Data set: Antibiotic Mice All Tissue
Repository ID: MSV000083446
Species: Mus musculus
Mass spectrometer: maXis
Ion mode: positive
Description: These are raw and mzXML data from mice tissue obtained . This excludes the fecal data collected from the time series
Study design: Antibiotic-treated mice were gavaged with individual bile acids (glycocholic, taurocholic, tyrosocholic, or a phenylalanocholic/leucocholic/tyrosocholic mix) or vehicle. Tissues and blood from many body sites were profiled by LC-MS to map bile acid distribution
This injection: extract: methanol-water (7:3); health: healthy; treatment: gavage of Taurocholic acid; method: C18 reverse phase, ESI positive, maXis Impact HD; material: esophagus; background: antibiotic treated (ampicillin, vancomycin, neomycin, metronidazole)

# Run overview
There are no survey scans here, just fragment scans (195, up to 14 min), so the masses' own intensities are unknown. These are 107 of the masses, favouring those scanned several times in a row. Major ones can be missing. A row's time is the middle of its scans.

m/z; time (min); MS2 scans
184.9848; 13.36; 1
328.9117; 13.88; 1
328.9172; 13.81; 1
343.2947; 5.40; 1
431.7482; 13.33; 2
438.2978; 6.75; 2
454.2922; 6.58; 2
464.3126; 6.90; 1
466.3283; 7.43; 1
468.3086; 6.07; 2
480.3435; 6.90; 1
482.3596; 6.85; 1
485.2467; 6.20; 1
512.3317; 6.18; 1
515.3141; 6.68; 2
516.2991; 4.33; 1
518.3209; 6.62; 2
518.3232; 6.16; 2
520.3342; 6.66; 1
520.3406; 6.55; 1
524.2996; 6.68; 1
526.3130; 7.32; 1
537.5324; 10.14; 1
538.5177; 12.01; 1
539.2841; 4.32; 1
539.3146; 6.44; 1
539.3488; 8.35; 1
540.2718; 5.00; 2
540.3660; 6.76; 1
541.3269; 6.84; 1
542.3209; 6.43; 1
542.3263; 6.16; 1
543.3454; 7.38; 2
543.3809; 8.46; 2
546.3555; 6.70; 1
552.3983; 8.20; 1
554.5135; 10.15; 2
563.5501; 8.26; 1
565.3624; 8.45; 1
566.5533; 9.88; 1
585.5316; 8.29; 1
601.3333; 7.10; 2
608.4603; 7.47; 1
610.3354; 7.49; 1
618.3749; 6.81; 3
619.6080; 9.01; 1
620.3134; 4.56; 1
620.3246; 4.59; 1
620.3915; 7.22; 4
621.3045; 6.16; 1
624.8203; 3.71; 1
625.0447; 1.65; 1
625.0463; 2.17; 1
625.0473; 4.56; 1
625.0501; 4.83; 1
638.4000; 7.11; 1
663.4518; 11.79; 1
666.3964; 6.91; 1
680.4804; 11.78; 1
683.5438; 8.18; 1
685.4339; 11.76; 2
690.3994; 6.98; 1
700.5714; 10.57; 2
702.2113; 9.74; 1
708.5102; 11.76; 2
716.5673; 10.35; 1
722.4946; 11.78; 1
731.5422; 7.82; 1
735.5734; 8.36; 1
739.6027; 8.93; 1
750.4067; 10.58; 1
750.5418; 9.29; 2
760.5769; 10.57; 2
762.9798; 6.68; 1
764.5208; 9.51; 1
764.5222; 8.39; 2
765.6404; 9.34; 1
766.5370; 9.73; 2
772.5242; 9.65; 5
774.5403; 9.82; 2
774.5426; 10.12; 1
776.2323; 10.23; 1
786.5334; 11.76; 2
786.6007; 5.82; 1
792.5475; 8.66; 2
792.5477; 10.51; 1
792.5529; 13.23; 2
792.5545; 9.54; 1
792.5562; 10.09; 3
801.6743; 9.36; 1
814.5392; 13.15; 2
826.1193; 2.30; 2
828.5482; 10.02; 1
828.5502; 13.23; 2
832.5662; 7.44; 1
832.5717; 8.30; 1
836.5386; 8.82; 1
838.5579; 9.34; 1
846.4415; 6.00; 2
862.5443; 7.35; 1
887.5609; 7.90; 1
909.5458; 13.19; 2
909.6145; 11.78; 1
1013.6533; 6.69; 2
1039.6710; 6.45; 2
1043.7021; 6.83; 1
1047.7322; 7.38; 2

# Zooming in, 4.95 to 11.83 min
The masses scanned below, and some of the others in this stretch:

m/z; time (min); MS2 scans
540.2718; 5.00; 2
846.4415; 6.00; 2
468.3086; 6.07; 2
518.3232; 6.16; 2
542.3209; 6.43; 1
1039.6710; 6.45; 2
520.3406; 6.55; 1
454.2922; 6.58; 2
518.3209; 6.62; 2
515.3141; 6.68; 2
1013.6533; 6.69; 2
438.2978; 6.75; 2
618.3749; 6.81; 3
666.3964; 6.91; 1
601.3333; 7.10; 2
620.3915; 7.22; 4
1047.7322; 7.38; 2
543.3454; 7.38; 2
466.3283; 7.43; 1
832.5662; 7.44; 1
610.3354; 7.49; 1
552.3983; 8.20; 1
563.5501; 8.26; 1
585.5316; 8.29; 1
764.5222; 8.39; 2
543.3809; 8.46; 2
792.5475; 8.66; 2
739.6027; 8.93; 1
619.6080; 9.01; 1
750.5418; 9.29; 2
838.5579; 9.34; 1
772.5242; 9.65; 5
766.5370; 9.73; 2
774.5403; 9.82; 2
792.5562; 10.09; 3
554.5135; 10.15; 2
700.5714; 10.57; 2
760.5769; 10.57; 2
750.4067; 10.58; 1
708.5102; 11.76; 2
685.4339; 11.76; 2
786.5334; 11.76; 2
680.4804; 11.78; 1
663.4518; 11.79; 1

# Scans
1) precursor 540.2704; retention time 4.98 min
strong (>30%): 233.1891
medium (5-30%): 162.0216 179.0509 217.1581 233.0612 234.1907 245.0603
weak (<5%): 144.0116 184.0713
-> Tentative composition C26H42N3O7S+. Likely class: Carboxylic acids and derivatives.
Annotated peaks: m/z 144.0116 C5H6NO2S+ | m/z 162.0216 C5H8NO3S+ | m/z 217.1581 C15H21O+ | m/z 233.1891 C16H25O+

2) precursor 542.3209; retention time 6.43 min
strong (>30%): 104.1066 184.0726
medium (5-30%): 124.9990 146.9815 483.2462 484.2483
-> Ion formula C26H50NNaO7P+; adduct and structure open. Likely class: Glycerophospholipids.
Annotated peaks: m/z 104.1066 C5H14NO+ | m/z 146.9815 C2H5NaO4P+ | m/z 483.2462 C23H41NaO7P+ (C3H9N lost)

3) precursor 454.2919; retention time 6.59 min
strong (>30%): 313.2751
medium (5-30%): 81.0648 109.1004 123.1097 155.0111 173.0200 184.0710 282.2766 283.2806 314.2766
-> Ion formula C21H45NO7P+; adduct and structure open.
Annotated peaks: m/z 109.1004 C8H13+ | m/z 155.0111 C3H8O5P+ | m/z 173.0200 C3H10O6P+ | m/z 282.2766 C18H36NO+ | m/z 313.2751 C19H37O3+

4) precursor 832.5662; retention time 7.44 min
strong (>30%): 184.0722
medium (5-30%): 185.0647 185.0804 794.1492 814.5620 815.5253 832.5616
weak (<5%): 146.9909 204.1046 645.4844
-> Tentatively CCCCCCC=CCCCCCCCC(=O)OCC(COP(=O)([O-])OCC[N+](C)(C)C)OC(=O)CCCCCCC1C(O)CC(O)C1C=CC(O)CCCCC or a related isomer (C44H82NO11P, [M+H]+).
Annotated peaks: m/z 146.9909 C4H3O6+ | m/z 185.0647 C5H13O7+ | m/z 185.0804 C9H13O4+ | m/z 645.4844 C36H70O7P+ | m/z 814.5620 C44H81NO10P+ (H2O lost) | m/z 832.5616 precursor

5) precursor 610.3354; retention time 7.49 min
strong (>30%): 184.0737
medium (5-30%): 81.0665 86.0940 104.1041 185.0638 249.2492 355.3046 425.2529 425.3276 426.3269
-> Tentatively the lipid PS 22:1;O (C28H52NO11P, [M+H]+).
Annotated peaks: m/z 185.0638 C5H13O7+ | m/z 425.2529 C23H37O7+ | m/z 425.3276 C25H45O5+

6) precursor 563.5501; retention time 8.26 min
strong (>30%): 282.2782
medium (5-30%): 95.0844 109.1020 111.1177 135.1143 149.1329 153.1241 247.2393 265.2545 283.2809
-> Ion formula C36H71N2O2+; adduct and structure open. Likely class: Fatty Acyls.
Annotated peaks: m/z 95.0844 C7H11+ | m/z 109.1020 C8H13+ | m/z 111.1177 C8H15+ | m/z 149.1329 C11H17+ | m/z 247.2393 C13H31N2O2+ | m/z 282.2782 C18H36NO+

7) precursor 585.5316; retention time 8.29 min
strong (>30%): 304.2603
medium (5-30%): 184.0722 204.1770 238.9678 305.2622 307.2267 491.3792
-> Ion formula C36H70N2NaO2+; adduct and structure open. This ion alone may not settle the call.
Annotated peaks: m/z 304.2603 C18H35NNaO+

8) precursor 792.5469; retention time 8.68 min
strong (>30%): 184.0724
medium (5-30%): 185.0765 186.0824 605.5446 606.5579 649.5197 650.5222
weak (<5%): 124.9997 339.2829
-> Tentative composition C45H79NO8P+.
Annotated peaks: m/z 124.9997 C2H6O4P+

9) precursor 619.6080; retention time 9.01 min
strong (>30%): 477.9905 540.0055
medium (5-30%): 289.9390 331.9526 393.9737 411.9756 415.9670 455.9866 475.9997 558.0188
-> Reads as inorganic or metal-containing ion. A better scan would help confirm this.

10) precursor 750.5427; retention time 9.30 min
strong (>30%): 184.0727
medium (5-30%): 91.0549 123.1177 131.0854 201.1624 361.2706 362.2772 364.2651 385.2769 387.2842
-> Tentative composition C43H77NO7P+.
Annotated peaks: m/z 91.0549 C7H7+ | m/z 123.1177 C9H15+ | m/z 131.0854 C10H11+ | m/z 201.1624 C15H21+ | m/z 361.2706 C23H37O3+ | m/z 364.2651 C25H34NO+

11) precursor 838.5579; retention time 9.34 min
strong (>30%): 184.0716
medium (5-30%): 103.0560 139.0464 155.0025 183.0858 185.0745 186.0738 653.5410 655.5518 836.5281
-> Probably PC 38:6;O2, C46H80NO10P, as [M+H]+.
Annotated peaks: m/z 183.0858 C6H15O6+

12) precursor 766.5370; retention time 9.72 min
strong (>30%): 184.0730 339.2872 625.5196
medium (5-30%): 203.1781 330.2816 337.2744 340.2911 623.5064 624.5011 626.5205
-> Ion formula C43H77NO8P+; adduct and structure open. Likely class: Glycerophospholipids.
Annotated peaks: m/z 203.1781 C15H23+ | m/z 337.2744 C21H37O3+ | m/z 339.2872 C21H39O3+ | m/z 623.5064 C41H67O4+ | m/z 625.5196 C41H69O4+

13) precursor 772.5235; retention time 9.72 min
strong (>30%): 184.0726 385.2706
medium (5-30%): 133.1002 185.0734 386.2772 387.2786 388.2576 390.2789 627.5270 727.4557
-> Ion formula C45H75NO7P+; adduct and structure open. Likely class: Glycerophospholipids.
Annotated peaks: m/z 133.1002 C10H13+ | m/z 388.2576 C20H39NO4P+

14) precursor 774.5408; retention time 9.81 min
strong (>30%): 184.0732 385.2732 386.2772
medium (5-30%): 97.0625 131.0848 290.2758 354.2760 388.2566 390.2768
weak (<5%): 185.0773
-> Ion formula C45H77NO7P+; adduct and structure open. Likely class: Glycerophospholipids.
Annotated peaks: m/z 131.0848 C10H11+

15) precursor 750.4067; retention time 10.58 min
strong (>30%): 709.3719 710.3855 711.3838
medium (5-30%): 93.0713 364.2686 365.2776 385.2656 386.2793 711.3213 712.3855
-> Level 4: C42H49F2N9O2 | [M+H]+.
Annotated peaks: m/z 93.0713 C4H10FO+ | m/z 364.2686 C19H34N5O2+ | m/z 709.3719 C40H47F2N8O2+ (C2H3N lost) | m/z 710.3855 C40H48F2N8O2+•

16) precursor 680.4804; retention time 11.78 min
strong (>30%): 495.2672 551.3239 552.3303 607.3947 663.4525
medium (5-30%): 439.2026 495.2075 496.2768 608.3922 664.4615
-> Likely Tris(2,4-di-tert-butylphenyl)phosphate, CC(C)(C)c1ccc(OP(=O)(Oc2ccc(C(C)(C)C)cc2C(C)(C)C)Oc2ccc(C(C)(C)C)cc2C(C)(C)C)c(C(C)(C)C)c1 (C42H63O4P, [M+NH4]+). Likely class: Organic phosphoric acids and derivatives.
Chance of each structure for C42H63O4P [M+NH4]+: Tris(2,4-di-tert-butylphenyl)phosphate, CC(C)(C)c1ccc(OP(=O)(Oc2ccc(C(C)(C)C)cc2C(C)(C)C)Oc2ccc(C(C)(C)C)cc2C(C)(C)C)c(C(C)(C)C)c1, p=0.80 | something else, p=0.20
Annotated peaks: m/z 439.2026 C26H32O4P+ | m/z 495.2672 C30H40O4P+ | m/z 551.3239 C34H48O4P+ | m/z 663.4525 C42H64O4P+ (NH3 lost) | m/z 664.4615 C42H65O4P+•

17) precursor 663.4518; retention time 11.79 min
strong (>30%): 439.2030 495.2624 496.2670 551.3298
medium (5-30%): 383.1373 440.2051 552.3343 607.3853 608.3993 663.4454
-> Elutes with scan 16, and the two masses fit one molecule, C42H63O4P, as [M+NH4]+ there and [M+H]+ here. The ion is then C42H64O4P+.
Annotated peaks: m/z 383.1373 C22H24O4P+ | m/z 439.2030 C26H32O4P+ | m/z 495.2624 C30H40O4P+ | m/z 551.3298 C34H48O4P+ | m/z 607.3853 C38H56O4P+ (C4H8 lost) | m/z 663.4454 precursor

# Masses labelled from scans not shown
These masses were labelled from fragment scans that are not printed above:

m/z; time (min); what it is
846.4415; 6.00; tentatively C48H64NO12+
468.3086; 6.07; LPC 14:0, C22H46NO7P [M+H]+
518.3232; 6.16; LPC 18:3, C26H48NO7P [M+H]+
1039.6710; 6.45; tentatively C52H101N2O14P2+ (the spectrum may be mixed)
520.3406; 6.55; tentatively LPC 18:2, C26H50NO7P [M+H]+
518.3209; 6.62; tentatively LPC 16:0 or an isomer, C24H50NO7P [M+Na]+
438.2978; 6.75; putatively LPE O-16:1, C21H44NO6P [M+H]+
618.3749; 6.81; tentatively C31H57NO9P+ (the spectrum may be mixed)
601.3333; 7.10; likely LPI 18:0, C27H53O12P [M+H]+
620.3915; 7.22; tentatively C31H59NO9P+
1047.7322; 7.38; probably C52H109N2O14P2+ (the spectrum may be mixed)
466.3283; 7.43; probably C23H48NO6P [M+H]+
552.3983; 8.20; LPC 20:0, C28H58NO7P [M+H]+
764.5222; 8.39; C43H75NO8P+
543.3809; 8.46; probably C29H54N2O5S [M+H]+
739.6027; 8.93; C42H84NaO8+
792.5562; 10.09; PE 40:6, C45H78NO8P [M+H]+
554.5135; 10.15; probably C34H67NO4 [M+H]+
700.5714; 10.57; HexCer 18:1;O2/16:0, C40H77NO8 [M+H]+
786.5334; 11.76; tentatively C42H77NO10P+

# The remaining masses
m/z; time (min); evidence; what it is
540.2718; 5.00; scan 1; tentatively C26H42N3O7S+
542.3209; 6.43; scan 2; C26H50NNaO7P+
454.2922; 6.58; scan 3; C21H45NO7P+
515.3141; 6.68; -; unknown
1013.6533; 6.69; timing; probably [2M+Na]+ of the molecule that gives 518.3209 (tentatively LPC 16:0 or an isomer)
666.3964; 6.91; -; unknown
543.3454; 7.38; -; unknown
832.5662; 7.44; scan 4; tentatively CCCCCCC=CCCCCCCCC(=O)OCC(COP(=O)([O-])OCC[N+](C)(C)C)OC(=O)CCCCCCC1C(O)CC(O)C1C=CC(O)CCCCC or an isomer, C44H82NO11P [M+H]+
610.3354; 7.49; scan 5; tentatively PS 22:1;O, C28H52NO11P [M+H]+
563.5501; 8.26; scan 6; C36H71N2O2+
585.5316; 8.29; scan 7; probably C36H70N2NaO2+
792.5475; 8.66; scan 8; tentatively C45H79NO8P+
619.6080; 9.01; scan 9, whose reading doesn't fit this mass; unknown
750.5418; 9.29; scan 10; tentatively C43H77NO7P+
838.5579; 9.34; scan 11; likely PC 38:6;O2, C46H80NO10P [M+H]+
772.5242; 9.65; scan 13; C45H75NO7P+
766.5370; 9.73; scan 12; C43H77NO8P+
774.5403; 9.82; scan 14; C45H77NO7P+
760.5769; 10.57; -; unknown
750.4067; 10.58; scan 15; probably C42H49F2N9O2 [M+H]+
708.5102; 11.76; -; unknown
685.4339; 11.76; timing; probably [M+Na]+ of the molecule that gives 680.4804 (likely Tris(2,4-di-tert-butylphenyl)phosphate), usually a lab contaminant
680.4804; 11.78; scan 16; likely Tris(2,4-di-tert-butylphenyl)phosphate, C42H63O4P [M+NH4]+, usually a lab contaminant
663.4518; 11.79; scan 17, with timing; probably [M+H]+ of the molecule that gives 680.4804 (likely Tris(2,4-di-tert-butylphenyl)phosphate), usually a lab contaminant

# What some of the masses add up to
- At 6.62 min, 2 masses probably come from one molecule, tentatively LPC 16:0 or an isomer (C24H50NO7P): 518.3209 [M+Na]+ and 1013.6533 [2M+Na]+.
- At 11.78 min, 3 masses probably come from one molecule, likely Tris(2,4-di-tert-butylphenyl)phosphate (C42H63O4P), usually a lab contaminant: 680.4804 [M+NH4]+, 663.4518 [M+H]+ and 685.4339 [M+Na]+.